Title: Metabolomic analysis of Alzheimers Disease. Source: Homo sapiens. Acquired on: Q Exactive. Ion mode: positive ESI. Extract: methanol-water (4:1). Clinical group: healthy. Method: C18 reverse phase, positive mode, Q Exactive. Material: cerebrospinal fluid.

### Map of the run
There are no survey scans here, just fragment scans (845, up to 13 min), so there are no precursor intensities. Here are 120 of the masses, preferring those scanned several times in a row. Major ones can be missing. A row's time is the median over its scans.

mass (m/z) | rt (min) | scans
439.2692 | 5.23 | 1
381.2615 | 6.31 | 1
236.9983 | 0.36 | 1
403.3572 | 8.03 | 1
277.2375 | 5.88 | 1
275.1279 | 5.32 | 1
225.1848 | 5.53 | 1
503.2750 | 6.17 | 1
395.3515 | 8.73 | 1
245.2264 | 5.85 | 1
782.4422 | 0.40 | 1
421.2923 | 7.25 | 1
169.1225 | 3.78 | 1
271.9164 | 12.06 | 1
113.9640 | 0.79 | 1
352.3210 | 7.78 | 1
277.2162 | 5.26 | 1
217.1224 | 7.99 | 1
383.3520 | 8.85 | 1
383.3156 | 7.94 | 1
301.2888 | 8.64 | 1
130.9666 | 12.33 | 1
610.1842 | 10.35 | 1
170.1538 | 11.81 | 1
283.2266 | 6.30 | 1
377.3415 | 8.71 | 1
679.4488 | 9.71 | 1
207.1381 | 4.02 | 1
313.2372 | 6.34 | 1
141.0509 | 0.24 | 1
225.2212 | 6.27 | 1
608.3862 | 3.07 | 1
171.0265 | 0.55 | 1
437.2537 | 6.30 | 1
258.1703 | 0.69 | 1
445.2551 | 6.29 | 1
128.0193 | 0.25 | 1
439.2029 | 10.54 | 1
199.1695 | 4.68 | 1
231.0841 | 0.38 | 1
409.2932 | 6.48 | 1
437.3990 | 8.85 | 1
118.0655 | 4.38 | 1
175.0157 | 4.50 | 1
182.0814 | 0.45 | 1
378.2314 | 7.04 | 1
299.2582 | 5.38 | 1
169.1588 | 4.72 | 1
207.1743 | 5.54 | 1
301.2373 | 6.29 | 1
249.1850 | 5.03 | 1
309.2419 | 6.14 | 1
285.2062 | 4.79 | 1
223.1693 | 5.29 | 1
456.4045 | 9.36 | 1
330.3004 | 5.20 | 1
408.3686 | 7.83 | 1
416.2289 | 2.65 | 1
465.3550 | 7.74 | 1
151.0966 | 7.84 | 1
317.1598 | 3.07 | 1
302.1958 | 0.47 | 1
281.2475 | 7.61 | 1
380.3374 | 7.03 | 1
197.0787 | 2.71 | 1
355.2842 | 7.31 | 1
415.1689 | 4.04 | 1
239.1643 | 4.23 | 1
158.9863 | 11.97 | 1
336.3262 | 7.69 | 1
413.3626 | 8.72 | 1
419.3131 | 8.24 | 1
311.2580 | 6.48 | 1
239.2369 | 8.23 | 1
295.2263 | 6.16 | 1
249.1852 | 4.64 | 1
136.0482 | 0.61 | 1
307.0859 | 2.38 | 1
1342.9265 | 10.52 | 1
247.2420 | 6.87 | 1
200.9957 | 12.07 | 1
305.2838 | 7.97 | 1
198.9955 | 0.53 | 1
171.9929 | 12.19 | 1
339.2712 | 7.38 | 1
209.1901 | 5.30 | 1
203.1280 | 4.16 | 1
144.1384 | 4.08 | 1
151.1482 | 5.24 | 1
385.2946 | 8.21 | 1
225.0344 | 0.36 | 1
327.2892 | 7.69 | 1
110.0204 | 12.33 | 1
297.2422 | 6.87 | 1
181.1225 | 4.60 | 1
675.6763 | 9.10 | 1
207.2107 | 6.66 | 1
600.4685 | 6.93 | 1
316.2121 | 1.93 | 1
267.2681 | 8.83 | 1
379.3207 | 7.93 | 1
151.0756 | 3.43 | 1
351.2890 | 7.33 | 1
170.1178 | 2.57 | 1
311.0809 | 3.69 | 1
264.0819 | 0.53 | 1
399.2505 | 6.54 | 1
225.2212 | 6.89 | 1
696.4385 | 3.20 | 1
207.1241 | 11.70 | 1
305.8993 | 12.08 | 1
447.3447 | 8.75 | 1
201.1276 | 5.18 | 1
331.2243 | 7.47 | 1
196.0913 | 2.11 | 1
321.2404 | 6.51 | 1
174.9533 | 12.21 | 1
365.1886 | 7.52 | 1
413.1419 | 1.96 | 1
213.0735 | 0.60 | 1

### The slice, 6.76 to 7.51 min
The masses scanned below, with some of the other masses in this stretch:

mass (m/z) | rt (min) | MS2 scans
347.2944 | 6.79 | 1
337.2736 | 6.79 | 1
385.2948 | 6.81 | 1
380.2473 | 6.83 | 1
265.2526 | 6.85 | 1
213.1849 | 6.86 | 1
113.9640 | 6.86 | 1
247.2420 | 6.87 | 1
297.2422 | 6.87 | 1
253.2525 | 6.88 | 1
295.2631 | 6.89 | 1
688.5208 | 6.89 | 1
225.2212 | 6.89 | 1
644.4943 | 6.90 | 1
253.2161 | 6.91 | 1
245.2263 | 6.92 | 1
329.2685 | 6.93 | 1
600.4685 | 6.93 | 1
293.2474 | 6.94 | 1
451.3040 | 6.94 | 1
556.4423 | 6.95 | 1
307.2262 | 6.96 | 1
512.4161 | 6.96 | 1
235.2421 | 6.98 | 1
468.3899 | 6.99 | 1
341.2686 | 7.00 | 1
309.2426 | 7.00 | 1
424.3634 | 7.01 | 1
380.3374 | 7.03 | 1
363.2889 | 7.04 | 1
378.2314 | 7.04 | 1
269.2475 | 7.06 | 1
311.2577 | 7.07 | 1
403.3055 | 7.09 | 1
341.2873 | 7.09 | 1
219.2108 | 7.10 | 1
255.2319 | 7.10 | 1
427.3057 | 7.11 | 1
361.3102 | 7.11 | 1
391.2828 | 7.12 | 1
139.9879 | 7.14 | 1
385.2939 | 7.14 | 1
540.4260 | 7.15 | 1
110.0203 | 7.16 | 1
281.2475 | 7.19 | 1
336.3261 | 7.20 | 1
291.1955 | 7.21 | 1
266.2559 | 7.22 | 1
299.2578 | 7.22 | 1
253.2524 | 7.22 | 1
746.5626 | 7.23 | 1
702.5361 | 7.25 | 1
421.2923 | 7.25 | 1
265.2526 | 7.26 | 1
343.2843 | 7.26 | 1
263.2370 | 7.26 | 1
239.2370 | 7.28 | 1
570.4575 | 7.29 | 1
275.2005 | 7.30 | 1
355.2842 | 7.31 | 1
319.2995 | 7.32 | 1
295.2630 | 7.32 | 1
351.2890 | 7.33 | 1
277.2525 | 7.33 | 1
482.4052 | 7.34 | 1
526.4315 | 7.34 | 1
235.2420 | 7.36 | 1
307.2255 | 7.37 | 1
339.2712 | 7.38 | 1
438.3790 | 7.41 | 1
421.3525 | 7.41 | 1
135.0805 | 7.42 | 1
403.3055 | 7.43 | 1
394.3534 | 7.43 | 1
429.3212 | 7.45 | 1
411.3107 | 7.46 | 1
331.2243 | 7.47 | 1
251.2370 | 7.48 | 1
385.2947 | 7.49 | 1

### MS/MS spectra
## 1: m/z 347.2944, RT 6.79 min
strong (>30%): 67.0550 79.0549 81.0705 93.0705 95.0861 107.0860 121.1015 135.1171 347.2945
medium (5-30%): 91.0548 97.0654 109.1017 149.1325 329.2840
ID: The ion is C23H39O2+. (p = 0.99).
Assigned peaks: 347.2945: C23H39O2+ precursor; 149.1325: C11H17+; 135.1171: C10H15+; 109.1017: C8H13+; 107.0860: C8H11+; 97.0654: C6H9O+; 95.0861: C7H11+; 93.0705: C7H9+; 91.0548: C7H7+; 81.0705: C6H9+; 79.0549: C6H7+; 67.0550: C5H7+

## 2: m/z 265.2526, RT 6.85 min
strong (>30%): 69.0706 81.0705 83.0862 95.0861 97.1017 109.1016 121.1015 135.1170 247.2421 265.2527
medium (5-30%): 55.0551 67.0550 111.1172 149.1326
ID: FA 18:1, C18H34O2, [M+H-H2O]+ (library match). Double-bond position and branching are not determined.
Assigned peaks: 265.2527: C18H33O+ precursor; 247.2421: C18H31+ (loss of H2O); 149.1326: C11H17+; 135.1170: C10H15+; 111.1172: C8H15+; 109.1016: C8H13+; 97.1017: C7H13+; 95.0861: C7H11+; 83.0862: C6H11+; 81.0705: C6H9+; 69.0706: C5H9+; 67.0550: C5H7+; 55.0551: C4H7+

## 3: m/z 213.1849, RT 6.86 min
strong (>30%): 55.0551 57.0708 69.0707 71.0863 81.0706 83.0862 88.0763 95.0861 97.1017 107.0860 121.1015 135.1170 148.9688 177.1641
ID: The ion is C13H25O2+. (p = 1.00).
Ranked candidates: 0.04 13-Hydroxytridecanoic acid, O=C(O)CCCCCCCCCCCCO as [M+H-H2O]+; 0.04 delta-Tridecalactone, CCCCCCCCC1CCCC(=O)O1 as [M+H]+; 0.03 8-hydroxytridecanoic acid, CCCCCC(O)CCCCCCC(=O)O as [M+H-H2O]+; 0.89 none of these
Assigned peaks: 177.1641: C13H21+ (loss of 2 H2O); 135.1170: C10H15+; 107.0860: C8H11+; 97.1017: C7H13+; 95.0861: C7H11+; 83.0862: C6H11+; 81.0706: C6H9+; 71.0863: C5H11+; 69.0707: C5H9+; 57.0708: C4H9+; 55.0551: C4H7+

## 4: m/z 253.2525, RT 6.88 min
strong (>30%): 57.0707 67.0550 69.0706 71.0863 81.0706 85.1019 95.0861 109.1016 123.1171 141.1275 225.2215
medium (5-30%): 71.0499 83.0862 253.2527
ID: The ion is C17H33O+. (p = 0.98).
Ranked candidates for C17H34O2 [M+H-H2O]+: 0.17 4-hydroxyheptadecan-6-one, CCCCCCCCCCCC(=O)CC(O)CCC; 0.03 FA 17:0, CCCCCCCCCCCCCCCCC(=O)O; 0.03 1-hydroxyheptadecan-4-one, CCCCCCCCCCCCCC(=O)CCCO; 0.77 none of these
Assigned peaks: 253.2527: C17H33O+ precursor; 225.2215: C15H29O+ (loss of C2H4); 141.1275: C9H17O+; 109.1016: C8H13+; 95.0861: C7H11+; 85.1019: C6H13+; 83.0862: C6H11+; 81.0706: C6H9+; 71.0863: C5H11+; 71.0499: C4H7O+; 69.0706: C5H9+; 67.0550: C5H7+; 57.0707: C4H9+

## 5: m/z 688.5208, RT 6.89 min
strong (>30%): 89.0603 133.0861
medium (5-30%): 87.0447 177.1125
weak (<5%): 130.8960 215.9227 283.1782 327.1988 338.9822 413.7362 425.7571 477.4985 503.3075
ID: Ion C34H74NO12+, likely [M+NH4]+ of C34H70O12; structure open. (p = 0.88).
Ranked candidates for C34H70O12 [M+NH4]+: 0.36 CCCCCCCCCCCCOCCOCCOCCOCCOCCOCCOCCOCCOCCOCCOCCO; 0.04 CCCCCCCCCCC(C)OCCOCCOCCOCCOCCOCCOCCOCCOCCOCCOCCO (in silico); 0.60 none of these
Assigned peaks: 503.3075: C22H47O12+; 177.1125: C8H17O4+; 133.0861: C6H13O3+; 89.0603: C4H9O2+; 87.0447: C4H7O2+

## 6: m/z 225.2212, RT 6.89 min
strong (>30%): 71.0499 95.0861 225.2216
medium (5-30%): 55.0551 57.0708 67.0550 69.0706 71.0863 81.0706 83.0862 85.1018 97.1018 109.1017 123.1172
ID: The ion is C15H29O+. (p = 1.00).
Ranked candidates: 0.08 pentadec-2-en-4-one, CC=CC(=O)CCCCCCCCCCC as [M+H]+; 0.04 2-hydroxypentadecan-4-one, CCCCCCCCCCCC(=O)CC(C)O as [M+H-H2O]+; 0.03 1-hydroxypentadecan-4-one, CCCCCCCCCCCC(=O)CCCO as [M+H-H2O]+; 0.03 pentadec-3-en-2-one, CCCCCCCCCCCC=CC(C)=O as [M+H]+; 0.82 none of these
Assigned peaks: 225.2216: C15H29O+ precursor; 109.1017: C8H13+; 97.1018: C7H13+; 95.0861: C7H11+; 85.1018: C6H13+; 83.0862: C6H11+; 81.0706: C6H9+; 71.0863: C5H11+; 71.0499: C4H7O+; 69.0706: C5H9+; 67.0550: C5H7+; 57.0708: C4H9+; 55.0551: C4H7+

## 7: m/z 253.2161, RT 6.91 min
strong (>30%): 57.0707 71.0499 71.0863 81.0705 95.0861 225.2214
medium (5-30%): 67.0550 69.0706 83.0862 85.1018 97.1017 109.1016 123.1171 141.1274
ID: The ion is C16H29O2+. (p = 1.00). Class: Fatty Acyls.
Assigned peaks: 225.2214: C15H29O+ (loss of CO); 141.1274: C9H17O+; 109.1016: C8H13+; 97.1017: C7H13+; 95.0861: C7H11+; 85.1018: C6H13+; 83.0862: C6H11+; 81.0705: C6H9+; 71.0863: C5H11+; 71.0499: C4H7O+; 69.0706: C5H9+; 67.0550: C5H7+; 57.0707: C4H9+

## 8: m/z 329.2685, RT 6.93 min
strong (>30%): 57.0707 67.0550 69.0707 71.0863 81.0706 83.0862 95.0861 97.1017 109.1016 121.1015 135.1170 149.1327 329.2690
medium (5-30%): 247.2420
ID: Likely Nonadecandioic acid, O=C(O)CCCCCCCCCCCCCCCCCC(=O)O or a close isomer (C19H36O4, [M+H]+). (p = 0.74).
Assigned peaks: 329.2690: C19H37O4+ precursor; 149.1327: C11H17+; 135.1170: C10H15+; 109.1016: C8H13+; 97.1017: C7H13+; 95.0861: C7H11+; 83.0862: C6H11+; 81.0706: C6H9+; 71.0863: C5H11+; 69.0707: C5H9+; 67.0550: C5H7+; 57.0707: C4H9+

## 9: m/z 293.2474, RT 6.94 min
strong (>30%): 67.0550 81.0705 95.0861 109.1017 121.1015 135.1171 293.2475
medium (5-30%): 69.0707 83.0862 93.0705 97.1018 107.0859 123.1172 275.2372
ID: Appears at about the same time as scan 8, and the two masses fit one molecule, C19H36O4, as [M+H]+ there and [M+H-2H2O]+ here. The ion is then C19H33O2+.
Assigned peaks: 293.2475: C19H33O2+ precursor; 275.2372: C19H31O+ (loss of H2O); 135.1171: C10H15+; 109.1017: C8H13+; 107.0859: C8H11+; 97.1018: C7H13+; 95.0861: C7H11+; 93.0705: C7H9+; 83.0862: C6H11+; 81.0705: C6H9+; 69.0707: C5H9+; 67.0550: C5H7+

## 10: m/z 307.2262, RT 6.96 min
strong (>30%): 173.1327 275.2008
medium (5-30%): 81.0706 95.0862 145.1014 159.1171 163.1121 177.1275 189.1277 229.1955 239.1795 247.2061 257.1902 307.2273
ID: The ion is C19H31O3+. (p = 1.00).
Ranked candidates for C19H30O3 [M+H]+: 0.08 CCC=CCC1=C(CCCCCCCC(=O)OC)CCC1=O (in silico); 0.05 CCCCC=CC1=C(CCCCCCC(=O)OC)C(=O)CC1; 0.05 CCCC=CC1=C(CCCCCCCC(=O)OC)C(=O)CC1; 0.82 none of these
Assigned peaks: 307.2273: C19H31O3+ precursor; 275.2008: C18H27O2+ (loss of CH4O); 257.1902: C18H25O+; 247.2061: C17H27O+ (loss of C2H4O2); 239.1795: C18H23+; 229.1955: C17H25+ (loss of C2H6O3); 189.1277: C13H17O+; 177.1275: C12H17O+; 173.1327: C13H17+; 163.1121: C11H15O+; 159.1171: C12H15+; 145.1014: C11H13+; 95.0862: C7H11+; 81.0706: C6H9+

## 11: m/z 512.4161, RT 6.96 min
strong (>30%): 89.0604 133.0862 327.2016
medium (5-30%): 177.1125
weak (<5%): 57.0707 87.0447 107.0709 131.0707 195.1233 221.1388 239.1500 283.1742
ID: Ion C26H58NO8+, likely [M+NH4]+ of C26H54O8; structure open. (p = 0.96).
Assigned peaks: 177.1125: C8H17O4+; 133.0862: C6H13O3+; 89.0604: C4H9O2+

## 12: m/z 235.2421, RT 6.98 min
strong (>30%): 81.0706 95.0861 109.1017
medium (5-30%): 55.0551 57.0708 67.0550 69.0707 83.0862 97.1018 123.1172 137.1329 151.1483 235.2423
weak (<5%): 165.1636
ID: The ion is C17H31+. (p = 1.00).
Ranked candidates: 0.14 heptadeca-8,10-dien-7-ol, CCCCCCC=CC=CC(O)CCCCCC as [M+H-H2O]+; 0.14 heptadeca-9,11-dien-8-ol, CCCCCC=CC=CC(O)CCCCCCC as [M+H-H2O]+; 0.13 heptadeca-7,9-dien-6-ol, CCCCCCCC=CC=CC(O)CCCCC as [M+H-H2O]+; 0.08 3Z,6Z,9Z-Heptadecatriene, CCC=CCC=CCC=CCCCCCCC as [M+H]+; 0.51 none of these
Assigned peaks: 235.2423: C17H31+ precursor; 165.1636: C12H21+ (loss of C5H10); 151.1483: C11H19+ (loss of C6H12); 137.1329: C10H17+ (loss of C7H14); 109.1017: C8H13+; 97.1018: C7H13+; 95.0861: C7H11+; 83.0862: C6H11+; 81.0706: C6H9+; 69.0707: C5H9+; 67.0550: C5H7+; 57.0708: C4H9+; 55.0551: C4H7+

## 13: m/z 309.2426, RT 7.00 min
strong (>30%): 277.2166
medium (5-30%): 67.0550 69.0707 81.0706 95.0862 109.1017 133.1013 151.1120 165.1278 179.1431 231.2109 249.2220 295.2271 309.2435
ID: Likely the lipid FA 18:3;O methyl ester (C19H32O3, [M+H]+). (p = 0.72).
Assigned peaks: 309.2435: C19H33O3+ precursor; 295.2271: C18H31O3+ (loss of CH2); 277.2166: C18H29O2+ (loss of CH4O); 249.2220: C17H29O+ (loss of C2H4O2); 231.2109: C17H27+ (loss of C2H6O3); 179.1431: C12H19O+; 165.1278: C11H17O+; 151.1120: C10H15O+; 133.1013: C10H13+; 109.1017: C8H13+; 95.0862: C7H11+; 81.0706: C6H9+; 69.0707: C5H9+; 67.0550: C5H7+

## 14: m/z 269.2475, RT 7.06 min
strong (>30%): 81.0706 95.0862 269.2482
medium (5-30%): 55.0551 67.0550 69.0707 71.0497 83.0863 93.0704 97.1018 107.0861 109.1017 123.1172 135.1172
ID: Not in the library, but it fragments like FA 16:1 offset by +14.0157 = +CH2. (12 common, 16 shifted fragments) That gives C17H32O2 ([M+H]+). Most simply one more CH2 (methylated form or homolog), position undetermined.
Assigned peaks: 269.2482: C17H33O2+ precursor; 135.1172: C10H15+; 109.1017: C8H13+; 107.0861: C8H11+; 97.1018: C7H13+; 95.0862: C7H11+; 93.0704: C7H9+; 83.0863: C6H11+; 81.0706: C6H9+; 71.0497: C4H7O+; 69.0707: C5H9+; 67.0550: C5H7+; 55.0551: C4H7+

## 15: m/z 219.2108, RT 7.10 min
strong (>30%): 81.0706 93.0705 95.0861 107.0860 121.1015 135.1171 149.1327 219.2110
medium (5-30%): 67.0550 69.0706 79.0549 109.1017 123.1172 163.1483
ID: The ion is C16H27+. (p = 1.00).
Assigned peaks: 219.2110: C16H27+ precursor; 163.1483: C12H19+ (loss of C4H8); 149.1327: C11H17+ (loss of C5H10); 135.1171: C10H15+ (loss of C6H12); 109.1017: C8H13+; 107.0860: C8H11+; 95.0861: C7H11+; 93.0705: C7H9+; 81.0706: C6H9+; 79.0549: C6H7+; 69.0706: C5H9+; 67.0550: C5H7+

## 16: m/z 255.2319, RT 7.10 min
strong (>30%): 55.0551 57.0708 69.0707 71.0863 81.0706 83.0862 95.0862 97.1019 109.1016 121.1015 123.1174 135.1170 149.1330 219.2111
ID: The ion is C16H31O2+. (p = 1.00).
Assigned peaks: 219.2111: C16H27+ (loss of 2 H2O); 135.1170: C10H15+; 109.1016: C8H13+; 97.1019: C7H13+; 95.0862: C7H11+; 83.0862: C6H11+; 81.0706: C6H9+; 71.0863: C5H11+; 69.0707: C5H9+; 57.0708: C4H9+; 55.0551: C4H7+

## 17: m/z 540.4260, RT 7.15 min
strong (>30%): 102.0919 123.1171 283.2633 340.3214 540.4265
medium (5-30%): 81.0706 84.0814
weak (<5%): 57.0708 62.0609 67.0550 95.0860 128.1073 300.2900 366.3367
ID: Ion C31H58NO6+, likely [M+H]+ of C31H57NO6; structure open. (p = 0.96). Class: Fatty Acyls.
Ranked candidates for C31H57NO6 [M+H]+: 0.23 CCCCCCCCCCCCCCCC(=O)OCCN1C(C)(C)CC(OC(=O)CCC(=O)O)CC1(C)C (in silico); 0.77 none of these
Assigned peaks: 540.4265: C31H58NO6+ precursor; 340.3214: C21H42NO2+; 102.0919: C5H12NO+; 84.0814: C5H10N+; 81.0706: C6H9+; 62.0609: C2H8NO+

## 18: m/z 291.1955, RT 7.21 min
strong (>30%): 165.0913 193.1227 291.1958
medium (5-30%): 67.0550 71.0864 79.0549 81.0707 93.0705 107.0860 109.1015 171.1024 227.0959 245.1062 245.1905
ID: The ion is C18H27O3+. (p = 0.98).
Assigned peaks: 291.1958: C18H27O3+ precursor; 245.1905: C17H25O+ (loss of CH2O2); 193.1227: C12H17O2+ (loss of C6H10O); 171.1024: C9H15O3+; 165.0913: C10H13O2+; 109.1015: C8H13+; 107.0860: C8H11+; 93.0705: C7H9+; 81.0707: C6H9+; 79.0549: C6H7+; 71.0864: C5H11+; 67.0550: C5H7+

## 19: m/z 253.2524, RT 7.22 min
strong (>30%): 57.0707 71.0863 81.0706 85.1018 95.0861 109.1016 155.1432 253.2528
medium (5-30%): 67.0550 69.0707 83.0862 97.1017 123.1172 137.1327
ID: The ion is C17H33O+. (p = 1.00).
Assigned peaks: 253.2528: C17H33O+ precursor; 155.1432: C10H19O+ (loss of C7H14); 137.1327: C10H17+; 109.1016: C8H13+; 97.1017: C7H13+; 95.0861: C7H11+; 85.1018: C6H13+; 83.0862: C6H11+; 81.0706: C6H9+; 71.0863: C5H11+; 69.0707: C5H9+; 67.0550: C5H7+; 57.0707: C4H9+

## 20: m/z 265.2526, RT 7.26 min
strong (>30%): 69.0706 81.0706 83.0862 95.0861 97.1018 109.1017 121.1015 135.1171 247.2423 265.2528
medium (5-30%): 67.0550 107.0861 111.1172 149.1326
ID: Lipid FA 18:1 (C18H34O2, [M+H-H2O]+), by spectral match.
Assigned peaks: 265.2528: C18H33O+ precursor; 247.2423: C18H31+ (loss of H2O); 149.1326: C11H17+; 135.1171: C10H15+; 111.1172: C8H15+; 109.1017: C8H13+; 107.0861: C8H11+; 97.1018: C7H13+; 95.0861: C7H11+; 83.0862: C6H11+; 81.0706: C6H9+; 69.0706: C5H9+; 67.0550: C5H7+

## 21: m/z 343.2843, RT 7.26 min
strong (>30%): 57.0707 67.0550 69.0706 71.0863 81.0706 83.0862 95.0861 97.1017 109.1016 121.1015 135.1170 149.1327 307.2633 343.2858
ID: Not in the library, but it fragments like 16-hydroxypalmitic acid (O=C(O)CCCCCCCCCCCCCCCO) offset by +70.0419 = +C4H6O. (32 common, 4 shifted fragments) That gives C20H38O4 ([M+H]+). Treat the relationship as a lead only.
Assigned peaks: 343.2858: C20H39O4+ precursor; 149.1327: C11H17+; 135.1170: C10H15+; 109.1016: C8H13+; 97.1017: C7H13+; 95.0861: C7H11+; 83.0862: C6H11+; 81.0706: C6H9+; 71.0863: C5H11+; 69.0706: C5H9+; 67.0550: C5H7+; 57.0707: C4H9+

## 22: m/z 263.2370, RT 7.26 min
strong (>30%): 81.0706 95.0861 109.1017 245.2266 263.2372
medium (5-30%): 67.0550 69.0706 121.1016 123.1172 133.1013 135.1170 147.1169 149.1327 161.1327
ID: The ion is C18H31O+. (p = 1.00).
Assigned peaks: 263.2372: C18H31O+ precursor; 245.2266: C18H29+ (loss of H2O); 161.1327: C12H17+; 149.1327: C11H17+; 147.1169: C11H15+; 135.1170: C10H15+; 133.1013: C10H13+; 109.1017: C8H13+; 95.0861: C7H11+; 81.0706: C6H9+; 69.0706: C5H9+; 67.0550: C5H7+

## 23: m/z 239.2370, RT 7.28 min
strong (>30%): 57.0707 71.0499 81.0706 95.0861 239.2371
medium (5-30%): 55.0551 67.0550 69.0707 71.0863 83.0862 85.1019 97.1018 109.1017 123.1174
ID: The ion is C16H31O+. (p = 1.00).
Assigned peaks: 239.2371: C16H31O+ precursor; 109.1017: C8H13+; 97.1018: C7H13+; 95.0861: C7H11+; 85.1019: C6H13+; 83.0862: C6H11+; 81.0706: C6H9+; 71.0863: C5H11+; 71.0499: C4H7O+; 69.0707: C5H9+; 67.0550: C5H7+; 57.0707: C4H9+; 55.0551: C4H7+

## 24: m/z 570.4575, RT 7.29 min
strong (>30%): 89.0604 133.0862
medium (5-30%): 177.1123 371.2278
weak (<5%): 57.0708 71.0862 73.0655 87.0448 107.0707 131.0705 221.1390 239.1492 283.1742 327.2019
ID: Ion C29H64NO9+, likely [M+NH4]+ of C29H60O9; structure open. (p = 0.96). Class: Organooxygen compounds.
Ranked candidates for C29H60O9 [M+NH4]+: 0.26 CCCCCCCCCCCC(C)OCCOCCOCCOCCOCCOCCOCCOCCO; 0.14 CCCCCCCCCCCCCOCCOCCOCCOCCOCCOCCOCCOCCO; 0.04 CCCCCCCCCCC(CC)OCCOCCOCCOCCOCCOCCOCCOCCO (in silico); 0.03 CCCCCCC(CCCCCC)OCCOCCOCCOCCOCCOCCOCCOCCO (in silico); 0.53 none of these
Assigned peaks: 177.1123: C8H17O4+; 133.0862: C6H13O3+; 89.0604: C4H9O2+

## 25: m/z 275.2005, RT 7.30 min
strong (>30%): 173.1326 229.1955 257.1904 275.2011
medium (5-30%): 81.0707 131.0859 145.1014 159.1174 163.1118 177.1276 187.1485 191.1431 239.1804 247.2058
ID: The ion is C18H27O2+. (p = 1.00).
Assigned peaks: 275.2011: C18H27O2+ precursor; 257.1904: C18H25O+ (loss of H2O); 247.2058: C17H27O+ (loss of CO); 239.1804: C18H23+ (loss of 2 H2O); 229.1955: C17H25+ (loss of CH2O2); 191.1431: C13H19O+ (loss of C5H8O); 187.1485: C14H19+ (loss of C4H8O2); 177.1276: C12H17O+ (loss of C6H10O); 173.1326: C13H17+; 163.1118: C11H15O+; 159.1174: C12H15+; 145.1014: C11H13+; 131.0859: C10H11+; 81.0707: C6H9+

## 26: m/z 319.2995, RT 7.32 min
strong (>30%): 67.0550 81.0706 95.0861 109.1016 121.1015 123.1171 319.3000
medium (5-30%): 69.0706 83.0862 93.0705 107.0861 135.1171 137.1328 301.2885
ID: The ion is C22H39O+. (p = 1.00). Class: Fatty Acyls.
Assigned peaks: 319.3000: C22H39O+ precursor; 137.1328: C10H17+; 135.1171: C10H15+; 109.1016: C8H13+; 107.0861: C8H11+; 95.0861: C7H11+; 93.0705: C7H9+; 83.0862: C6H11+; 81.0706: C6H9+; 69.0706: C5H9+; 67.0550: C5H7+

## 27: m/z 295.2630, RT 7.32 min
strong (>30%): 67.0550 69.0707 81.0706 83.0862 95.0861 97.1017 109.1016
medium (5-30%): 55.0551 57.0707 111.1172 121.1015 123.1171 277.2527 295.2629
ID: The ion is C19H35O2+. (p = 1.00).
Assigned peaks: 295.2629: C19H35O2+ precursor; 111.1172: C8H15+; 109.1016: C8H13+; 97.1017: C7H13+; 95.0861: C7H11+; 83.0862: C6H11+; 81.0706: C6H9+; 69.0707: C5H9+; 67.0550: C5H7+; 57.0707: C4H9+; 55.0551: C4H7+

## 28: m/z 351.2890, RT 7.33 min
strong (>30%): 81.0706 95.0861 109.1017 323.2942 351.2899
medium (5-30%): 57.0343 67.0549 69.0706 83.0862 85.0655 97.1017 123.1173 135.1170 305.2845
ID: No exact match. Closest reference: FA 20:2 ([M+H]+ 309.2788), shifted by +42.0106 (+C2H2O). (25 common, 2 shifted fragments) Formula C22H38O3, [M+H]+. The link is tentative.
Assigned peaks: 351.2899: C22H39O3+ precursor; 135.1170: C10H15+; 109.1017: C8H13+; 97.1017: C7H13+; 95.0861: C7H11+; 85.0655: C5H9O+; 83.0862: C6H11+; 81.0706: C6H9+; 67.0549: C5H7+

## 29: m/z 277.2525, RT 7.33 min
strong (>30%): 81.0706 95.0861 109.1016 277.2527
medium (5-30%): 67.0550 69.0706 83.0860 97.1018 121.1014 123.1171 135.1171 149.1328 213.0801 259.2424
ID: The ion is C19H33O+. (p = 1.00).
Assigned peaks: 277.2527: C19H33O+ precursor; 259.2424: C19H31+ (loss of H2O); 149.1328: C11H17+; 135.1171: C10H15+; 109.1016: C8H13+; 97.1018: C7H13+; 95.0861: C7H11+; 83.0860: C6H11+; 81.0706: C6H9+; 69.0706: C5H9+; 67.0550: C5H7+

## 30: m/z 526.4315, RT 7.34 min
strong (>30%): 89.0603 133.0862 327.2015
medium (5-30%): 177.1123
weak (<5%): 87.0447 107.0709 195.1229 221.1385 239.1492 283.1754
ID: Ion C27H60NO8+, likely [M+NH4]+ of C27H56O8; structure open. (p = 0.99). Class: Organooxygen compounds.
Ranked candidates for C27H56O8 [M+NH4]+: 0.19 CCCCCCCCCCCCCOCCOCCOCCOCCOCCOCCOCCO; 0.10 CCCCCCCCCCCC(C)OCCOCCOCCOCCOCCOCCOCCO (in silico); 0.71 none of these

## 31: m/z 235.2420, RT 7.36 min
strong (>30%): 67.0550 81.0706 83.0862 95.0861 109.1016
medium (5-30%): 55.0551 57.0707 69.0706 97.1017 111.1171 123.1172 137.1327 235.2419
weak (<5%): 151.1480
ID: The ion is C17H31+. (p = 1.00).
Ranked candidates: 0.14 heptadeca-8,10-dien-7-ol, CCCCCCC=CC=CC(O)CCCCCC as [M+H-H2O]+; 0.14 heptadeca-9,11-dien-8-ol, CCCCCC=CC=CC(O)CCCCCCC as [M+H-H2O]+; 0.13 heptadeca-7,9-dien-6-ol, CCCCCCCC=CC=CC(O)CCCCC as [M+H-H2O]+; 0.08 3Z,6Z,9Z-Heptadecatriene, CCC=CCC=CCC=CCCCCCCC as [M+H]+; 0.51 none of these
Assigned peaks: 235.2419: C17H31+ precursor; 137.1327: C10H17+ (loss of C7H14); 111.1171: C8H15+; 109.1016: C8H13+; 97.1017: C7H13+; 95.0861: C7H11+; 83.0862: C6H11+; 81.0706: C6H9+; 69.0706: C5H9+; 67.0550: C5H7+; 57.0707: C4H9+; 55.0551: C4H7+

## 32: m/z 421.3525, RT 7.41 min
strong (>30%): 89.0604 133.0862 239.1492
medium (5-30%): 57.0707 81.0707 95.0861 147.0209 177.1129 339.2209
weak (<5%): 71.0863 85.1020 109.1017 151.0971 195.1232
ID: Ion C23H49O6+, likely [M+H]+ of C23H48O6; structure open. (p = 0.97).
Ranked candidates for C23H48O6 [M+H]+: 0.16 2-[2-[2-[2-(2-tridecoxyethoxy)ethoxy]ethoxy]ethoxy]ethanol, CCCCCCCCCCCCCOCCOCCOCCOCCOCCO; 0.08 CCCCCCCCCCCC(C)OCCOCCOCCOCCOCCO (in silico); 0.76 none of these
Assigned peaks: 239.1492: C10H23O6+; 109.1017: C8H13+; 95.0861: C7H11+; 85.1020: C6H13+; 81.0707: C6H9+; 57.0707: C4H9+

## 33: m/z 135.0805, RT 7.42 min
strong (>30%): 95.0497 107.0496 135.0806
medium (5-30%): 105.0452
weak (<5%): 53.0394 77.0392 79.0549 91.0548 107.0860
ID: The ion is C9H11O+. (p = 1.00). Class: Phenol ethers.
Assigned peaks: 135.0806: C9H11O+ precursor; 107.0860: C8H11+ (loss of CO); 107.0496: C7H7O+ (loss of C2H4); 95.0497: C6H7O+ (loss of C3H4)

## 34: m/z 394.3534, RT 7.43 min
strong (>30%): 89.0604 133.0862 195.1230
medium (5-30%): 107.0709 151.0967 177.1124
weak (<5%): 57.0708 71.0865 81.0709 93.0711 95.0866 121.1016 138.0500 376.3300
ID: Ion C21H48NO5+, likely [M+NH4]+ of C21H44O5; structure open. (p = 0.98). Class: Organooxygen compounds.
Ranked candidates for C21H44O5 [M+NH4]+: 0.13 2-[2-[2-(2-tridecoxyethoxy)ethoxy]ethoxy]ethanol, CCCCCCCCCCCCCOCCOCCOCCOCCO; 0.06 2-[2-[2-(2-tridecan-7-yloxyethoxy)ethoxy]ethoxy]ethanol, CCCCCCC(CCCCCC)OCCOCCOCCOCCO; 0.04 CCCCCCCCCCCC(C)OCCOCCOCCOCCO (in silico); 0.77 none of these
Assigned peaks: 195.1230: C8H19O5+; 151.0967: C6H15O4+; 107.0709: C4H11O3+

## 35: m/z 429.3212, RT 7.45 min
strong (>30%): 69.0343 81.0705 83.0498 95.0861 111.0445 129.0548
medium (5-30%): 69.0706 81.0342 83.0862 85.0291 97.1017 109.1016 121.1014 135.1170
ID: Tentatively Sorbitan monooleate, CCCCCCCCC=CCCCCCCCC(=O)OCC(O)C1OCC(O)C1O or a related isomer (C24H44O6, [M+H]+). (p = 0.53). Class: Fatty Acyls.
Assigned peaks: 135.1170: C10H15+; 129.0548: C6H9O3+; 111.0445: C6H7O2+; 109.1016: C8H13+; 97.1017: C7H13+; 95.0861: C7H11+; 85.0291: C4H5O2+; 83.0862: C6H11+; 83.0498: C5H7O+; 81.0705: C6H9+; 81.0342: C5H5O+; 69.0706: C5H9+; 69.0343: C4H5O+

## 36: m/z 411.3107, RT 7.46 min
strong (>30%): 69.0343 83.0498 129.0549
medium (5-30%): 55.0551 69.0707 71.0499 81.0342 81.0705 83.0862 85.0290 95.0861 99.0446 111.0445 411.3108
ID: Appears at about the same time as scan 35, and the two masses fit one molecule, C24H44O6, as [M+H]+ there and [M+H-H2O]+ here. The ion is then C24H43O5+.
Assigned peaks: 411.3108: C24H43O5+ precursor; 129.0549: C6H9O3+; 111.0445: C6H7O2+; 99.0446: C5H7O2+; 95.0861: C7H11+; 85.0290: C4H5O2+; 83.0862: C6H11+; 83.0498: C5H7O+; 81.0705: C6H9+; 81.0342: C5H5O+; 71.0499: C4H7O+; 69.0707: C5H9+; 69.0343: C4H5O+; 55.0551: C4H7+

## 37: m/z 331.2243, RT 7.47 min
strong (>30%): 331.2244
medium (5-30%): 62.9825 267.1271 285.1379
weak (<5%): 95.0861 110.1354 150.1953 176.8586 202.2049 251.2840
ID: Ion formula probably C19H32NaO3+. Another ion of the same compound would help confirm this.

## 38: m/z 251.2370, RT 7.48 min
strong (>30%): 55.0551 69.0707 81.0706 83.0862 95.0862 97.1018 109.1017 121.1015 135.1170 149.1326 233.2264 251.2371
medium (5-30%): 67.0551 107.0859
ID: The ion is C17H31O+. (p = 1.00).
Assigned peaks: 251.2371: C17H31O+ precursor; 233.2264: C17H29+ (loss of H2O); 149.1326: C11H17+; 135.1170: C10H15+; 109.1017: C8H13+; 107.0859: C8H11+; 97.1018: C7H13+; 95.0862: C7H11+; 83.0862: C6H11+; 81.0706: C6H9+; 69.0707: C5H9+; 67.0551: C5H7+; 55.0551: C4H7+

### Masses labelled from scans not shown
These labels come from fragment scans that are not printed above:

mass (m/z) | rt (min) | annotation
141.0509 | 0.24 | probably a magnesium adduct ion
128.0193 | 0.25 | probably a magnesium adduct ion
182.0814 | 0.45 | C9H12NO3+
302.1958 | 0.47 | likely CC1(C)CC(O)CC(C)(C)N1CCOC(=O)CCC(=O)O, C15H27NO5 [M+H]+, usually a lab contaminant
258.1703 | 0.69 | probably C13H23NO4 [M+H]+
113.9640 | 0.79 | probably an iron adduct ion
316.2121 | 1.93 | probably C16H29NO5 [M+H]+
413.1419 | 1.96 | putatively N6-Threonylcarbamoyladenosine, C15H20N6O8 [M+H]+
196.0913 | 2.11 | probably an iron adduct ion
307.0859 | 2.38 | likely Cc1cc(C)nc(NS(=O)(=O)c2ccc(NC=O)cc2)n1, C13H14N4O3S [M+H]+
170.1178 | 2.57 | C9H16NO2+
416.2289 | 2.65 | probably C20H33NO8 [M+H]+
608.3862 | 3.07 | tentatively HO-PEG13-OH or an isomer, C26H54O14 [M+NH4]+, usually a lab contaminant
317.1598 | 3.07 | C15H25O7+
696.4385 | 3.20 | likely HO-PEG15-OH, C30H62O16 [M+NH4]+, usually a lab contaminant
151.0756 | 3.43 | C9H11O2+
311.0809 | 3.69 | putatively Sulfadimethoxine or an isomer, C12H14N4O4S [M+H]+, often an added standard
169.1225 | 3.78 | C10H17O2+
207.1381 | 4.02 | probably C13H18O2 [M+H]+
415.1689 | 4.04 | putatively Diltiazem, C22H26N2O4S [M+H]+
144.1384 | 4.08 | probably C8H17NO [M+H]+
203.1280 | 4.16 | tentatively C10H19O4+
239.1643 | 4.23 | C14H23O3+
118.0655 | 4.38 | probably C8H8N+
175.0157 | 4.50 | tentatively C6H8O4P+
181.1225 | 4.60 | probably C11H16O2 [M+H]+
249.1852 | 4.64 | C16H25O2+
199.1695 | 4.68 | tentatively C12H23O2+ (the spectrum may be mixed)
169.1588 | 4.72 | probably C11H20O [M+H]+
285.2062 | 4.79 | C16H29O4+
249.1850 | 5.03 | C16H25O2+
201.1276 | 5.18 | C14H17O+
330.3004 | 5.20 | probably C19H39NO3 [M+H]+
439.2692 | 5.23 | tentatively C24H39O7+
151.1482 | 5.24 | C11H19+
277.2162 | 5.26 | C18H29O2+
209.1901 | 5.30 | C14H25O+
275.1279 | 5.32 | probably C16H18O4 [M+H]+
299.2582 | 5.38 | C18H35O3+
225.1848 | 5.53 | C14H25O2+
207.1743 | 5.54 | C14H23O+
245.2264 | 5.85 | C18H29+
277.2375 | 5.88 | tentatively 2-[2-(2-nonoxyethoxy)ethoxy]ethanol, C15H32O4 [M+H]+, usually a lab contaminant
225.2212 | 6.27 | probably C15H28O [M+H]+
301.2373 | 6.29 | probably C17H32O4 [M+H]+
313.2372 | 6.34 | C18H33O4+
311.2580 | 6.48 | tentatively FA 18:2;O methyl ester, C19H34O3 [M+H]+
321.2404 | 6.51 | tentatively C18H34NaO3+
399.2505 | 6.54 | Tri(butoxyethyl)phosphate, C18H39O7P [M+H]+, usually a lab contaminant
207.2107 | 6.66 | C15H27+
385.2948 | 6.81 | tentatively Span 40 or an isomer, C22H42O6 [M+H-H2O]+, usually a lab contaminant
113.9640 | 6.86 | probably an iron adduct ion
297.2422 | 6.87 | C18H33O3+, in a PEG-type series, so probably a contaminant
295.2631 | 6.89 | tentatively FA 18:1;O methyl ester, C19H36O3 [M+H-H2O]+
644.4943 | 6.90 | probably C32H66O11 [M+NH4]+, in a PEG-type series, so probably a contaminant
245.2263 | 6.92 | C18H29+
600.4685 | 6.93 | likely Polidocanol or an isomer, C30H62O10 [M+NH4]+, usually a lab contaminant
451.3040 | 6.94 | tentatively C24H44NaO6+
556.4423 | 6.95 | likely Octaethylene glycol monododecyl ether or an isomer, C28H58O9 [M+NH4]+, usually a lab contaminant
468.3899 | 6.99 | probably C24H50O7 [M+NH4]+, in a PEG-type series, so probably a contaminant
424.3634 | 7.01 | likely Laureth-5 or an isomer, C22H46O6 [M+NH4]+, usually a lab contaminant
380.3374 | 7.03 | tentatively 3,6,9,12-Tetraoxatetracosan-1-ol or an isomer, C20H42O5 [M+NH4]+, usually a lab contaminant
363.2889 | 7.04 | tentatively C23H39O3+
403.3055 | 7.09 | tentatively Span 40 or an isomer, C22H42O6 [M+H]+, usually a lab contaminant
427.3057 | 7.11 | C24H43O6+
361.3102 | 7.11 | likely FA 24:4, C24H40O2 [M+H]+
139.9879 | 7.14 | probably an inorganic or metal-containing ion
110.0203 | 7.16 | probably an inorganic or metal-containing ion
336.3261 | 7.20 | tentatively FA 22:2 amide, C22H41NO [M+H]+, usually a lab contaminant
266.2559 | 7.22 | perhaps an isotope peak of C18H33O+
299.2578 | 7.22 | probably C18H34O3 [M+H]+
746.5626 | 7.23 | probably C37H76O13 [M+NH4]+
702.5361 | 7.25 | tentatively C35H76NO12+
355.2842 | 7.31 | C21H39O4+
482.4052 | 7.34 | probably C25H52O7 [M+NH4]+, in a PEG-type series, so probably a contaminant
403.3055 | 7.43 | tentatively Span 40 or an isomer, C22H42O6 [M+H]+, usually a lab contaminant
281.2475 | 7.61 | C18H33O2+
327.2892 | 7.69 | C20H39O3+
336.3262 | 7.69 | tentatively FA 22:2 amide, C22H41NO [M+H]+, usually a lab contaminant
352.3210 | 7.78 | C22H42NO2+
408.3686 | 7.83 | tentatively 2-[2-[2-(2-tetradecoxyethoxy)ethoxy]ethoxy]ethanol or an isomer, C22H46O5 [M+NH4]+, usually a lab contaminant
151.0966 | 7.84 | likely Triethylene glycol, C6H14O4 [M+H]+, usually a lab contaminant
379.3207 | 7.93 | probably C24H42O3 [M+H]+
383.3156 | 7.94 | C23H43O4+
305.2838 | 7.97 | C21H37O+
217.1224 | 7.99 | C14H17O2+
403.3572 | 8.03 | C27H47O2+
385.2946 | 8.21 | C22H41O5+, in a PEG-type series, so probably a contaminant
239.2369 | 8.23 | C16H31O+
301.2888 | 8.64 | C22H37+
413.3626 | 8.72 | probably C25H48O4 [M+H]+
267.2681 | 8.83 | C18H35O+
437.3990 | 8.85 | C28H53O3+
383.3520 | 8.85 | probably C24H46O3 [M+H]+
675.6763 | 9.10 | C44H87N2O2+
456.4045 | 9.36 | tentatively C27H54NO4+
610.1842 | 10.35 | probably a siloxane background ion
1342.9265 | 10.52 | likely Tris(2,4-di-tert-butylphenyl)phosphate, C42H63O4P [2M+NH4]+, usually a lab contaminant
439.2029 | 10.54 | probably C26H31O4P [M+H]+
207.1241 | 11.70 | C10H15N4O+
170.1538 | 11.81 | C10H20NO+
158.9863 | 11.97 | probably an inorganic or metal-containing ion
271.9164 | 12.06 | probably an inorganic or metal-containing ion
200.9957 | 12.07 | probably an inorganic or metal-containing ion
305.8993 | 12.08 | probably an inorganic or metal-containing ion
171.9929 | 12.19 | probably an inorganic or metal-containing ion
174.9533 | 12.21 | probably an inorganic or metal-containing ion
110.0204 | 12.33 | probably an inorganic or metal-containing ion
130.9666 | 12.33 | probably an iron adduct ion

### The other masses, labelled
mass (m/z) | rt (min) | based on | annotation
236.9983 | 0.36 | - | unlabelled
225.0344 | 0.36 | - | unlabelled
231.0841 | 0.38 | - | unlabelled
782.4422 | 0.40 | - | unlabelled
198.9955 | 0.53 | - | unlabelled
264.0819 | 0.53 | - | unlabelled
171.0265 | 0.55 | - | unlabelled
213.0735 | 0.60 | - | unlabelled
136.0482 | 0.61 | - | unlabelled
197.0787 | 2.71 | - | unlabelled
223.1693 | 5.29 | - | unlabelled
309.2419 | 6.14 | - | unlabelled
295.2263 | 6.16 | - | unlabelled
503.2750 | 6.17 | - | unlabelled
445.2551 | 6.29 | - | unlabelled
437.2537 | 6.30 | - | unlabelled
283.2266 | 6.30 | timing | probably [M+H-H2O]+ of the molecule that gives 301.2373 (C17H32O4)
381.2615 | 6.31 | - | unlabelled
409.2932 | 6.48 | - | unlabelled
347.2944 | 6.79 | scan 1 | C23H39O2+
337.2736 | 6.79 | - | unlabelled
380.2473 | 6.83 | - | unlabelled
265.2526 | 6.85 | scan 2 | putatively FA 18:1, C18H34O2 [M+H-H2O]+
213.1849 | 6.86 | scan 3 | C13H25O2+
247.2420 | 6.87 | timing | probably [M+H-2H2O]+ of the molecule that gives 265.2526 (putatively FA 18:1)
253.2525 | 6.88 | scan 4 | C17H33O+
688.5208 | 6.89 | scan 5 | probably C34H70O12 [M+NH4]+, in a PEG-type series, so probably a contaminant
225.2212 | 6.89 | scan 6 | C15H29O+
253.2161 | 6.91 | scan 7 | C16H29O2+, in a PEG-type series, so probably a contaminant
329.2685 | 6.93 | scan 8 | likely Nonadecandioic acid or an isomer, C19H36O4 [M+H]+
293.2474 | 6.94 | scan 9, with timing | probably [M+H-2H2O]+ of the molecule that gives 329.2685 (likely Nonadecandioic acid or an isomer)
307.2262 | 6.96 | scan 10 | C19H31O3+
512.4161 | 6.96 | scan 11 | probably C26H54O8 [M+NH4]+, in a PEG-type series, so probably a contaminant
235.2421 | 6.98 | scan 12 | C17H31+
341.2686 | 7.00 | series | likely an ethoxylated polymer, in a series with steps of C2H4O
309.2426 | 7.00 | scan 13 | likely FA 18:3;O methyl ester, C19H32O3 [M+H]+
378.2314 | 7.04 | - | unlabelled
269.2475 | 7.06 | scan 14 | probably C17H32O2 [M+H]+
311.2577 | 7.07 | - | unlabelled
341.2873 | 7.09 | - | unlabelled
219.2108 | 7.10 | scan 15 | C16H27+
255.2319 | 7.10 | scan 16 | C16H31O2+
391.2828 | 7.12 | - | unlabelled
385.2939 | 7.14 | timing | probably [M+H-H2O]+ of the molecule that gives 403.3055 (tentatively Span 40 or an isomer), usually a lab contaminant
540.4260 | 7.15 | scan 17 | probably C31H57NO6 [M+H]+
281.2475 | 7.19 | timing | probably [M+H-H2O]+ of the molecule that gives 299.2578 (C18H34O3)
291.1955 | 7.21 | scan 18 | C18H27O3+
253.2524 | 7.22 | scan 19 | C17H33O+
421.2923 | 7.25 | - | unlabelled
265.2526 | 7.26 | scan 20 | putatively FA 18:1, C18H34O2 [M+H-H2O]+
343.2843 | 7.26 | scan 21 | probably C20H38O4 [M+H]+
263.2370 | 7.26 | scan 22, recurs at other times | C18H31O+ (perhaps background, or a peak's tail)
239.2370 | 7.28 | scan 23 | C16H31O+
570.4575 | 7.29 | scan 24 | probably C29H60O9 [M+NH4]+, in a PEG-type series, so probably a contaminant
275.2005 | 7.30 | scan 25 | C18H27O2+
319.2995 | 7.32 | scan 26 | C22H39O+
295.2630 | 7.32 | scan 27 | C19H35O2+
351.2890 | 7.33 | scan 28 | probably C22H38O3 [M+H]+
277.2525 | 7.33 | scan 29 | C19H33O+
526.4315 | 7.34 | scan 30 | probably C27H56O8 [M+NH4]+, in a PEG-type series, so probably a contaminant
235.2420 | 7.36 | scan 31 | C17H31+
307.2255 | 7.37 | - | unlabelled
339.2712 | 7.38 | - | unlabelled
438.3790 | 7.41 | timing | probably [M+NH4]+ of the molecule that gives 421.3525 (C23H48O6)
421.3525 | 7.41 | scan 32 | probably C23H48O6 [M+H]+
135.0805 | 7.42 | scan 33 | C9H11O+
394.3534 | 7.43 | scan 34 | probably C21H44O5 [M+NH4]+, in a PEG-type series, so probably a contaminant
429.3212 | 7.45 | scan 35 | tentatively Sorbitan monooleate or an isomer, C24H44O6 [M+H]+, usually a lab contaminant
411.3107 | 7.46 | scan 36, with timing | probably [M+H-H2O]+ of the molecule that gives 429.3212 (tentatively Sorbitan monooleate or an isomer), usually a lab contaminant
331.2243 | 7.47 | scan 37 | tentatively C19H32NaO3+
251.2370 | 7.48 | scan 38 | C17H31O+
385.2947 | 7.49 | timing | probably [M+H-H2O]+ of the molecule that gives 403.3055 (tentatively Span 40 or an isomer), usually a lab contaminant
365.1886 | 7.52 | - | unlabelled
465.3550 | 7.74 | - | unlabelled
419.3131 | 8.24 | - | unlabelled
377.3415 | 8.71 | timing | probably [M+H-2H2O]+ of the molecule that gives 413.3626 (C25H48O4)
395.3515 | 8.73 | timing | probably [M+H-H2O]+ of the molecule that gives 413.3626 (C25H48O4)
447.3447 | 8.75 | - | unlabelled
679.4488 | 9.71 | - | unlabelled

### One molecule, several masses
- At 6.29 min, 2 masses probably come from one molecule, C17H32O4: 301.2373 [M+H]+ and 283.2266 [M+H-H2O]+.
- At 6.85 min, 2 masses probably come from one molecule, putatively FA 18:1 (C18H34O2): 265.2526 [M+H-H2O]+ and 247.2420 [M+H-2H2O]+.
- At 6.93 min, 2 masses probably come from one molecule, likely Nonadecandioic acid or an isomer (C19H36O4): 329.2685 [M+H]+ and 293.2474 [M+H-2H2O]+.
- At 7.09 min, 2 masses probably come from one molecule, tentatively Span 40 or an isomer (C22H42O6), usually a lab contaminant: 403.3055 [M+H]+ and 385.2939 [M+H-H2O]+.
- At 7.22 min, 2 masses probably come from one molecule, C18H34O3: 299.2578 [M+H]+ and 281.2475 [M+H-H2O]+.
- At 7.41 min, 2 masses probably come from one molecule, C23H48O6: 421.3525 [M+H]+ and 438.3790 [M+NH4]+.
- At 7.43 min, 2 masses probably come from one molecule, tentatively Span 40 or an isomer (C22H42O6), usually a lab contaminant: 403.3055 [M+H]+ and 385.2947 [M+H-H2O]+.
- At 7.45 min, 2 masses probably come from one molecule, tentatively Sorbitan monooleate or an isomer (C24H44O6), usually a lab contaminant: 429.3212 [M+H]+ and 411.3107 [M+H-H2O]+.
- At 8.72 min, 3 masses probably come from one molecule, C25H48O4: 413.3626 [M+H]+, 395.3515 [M+H-H2O]+ and 377.3415 [M+H-2H2O]+.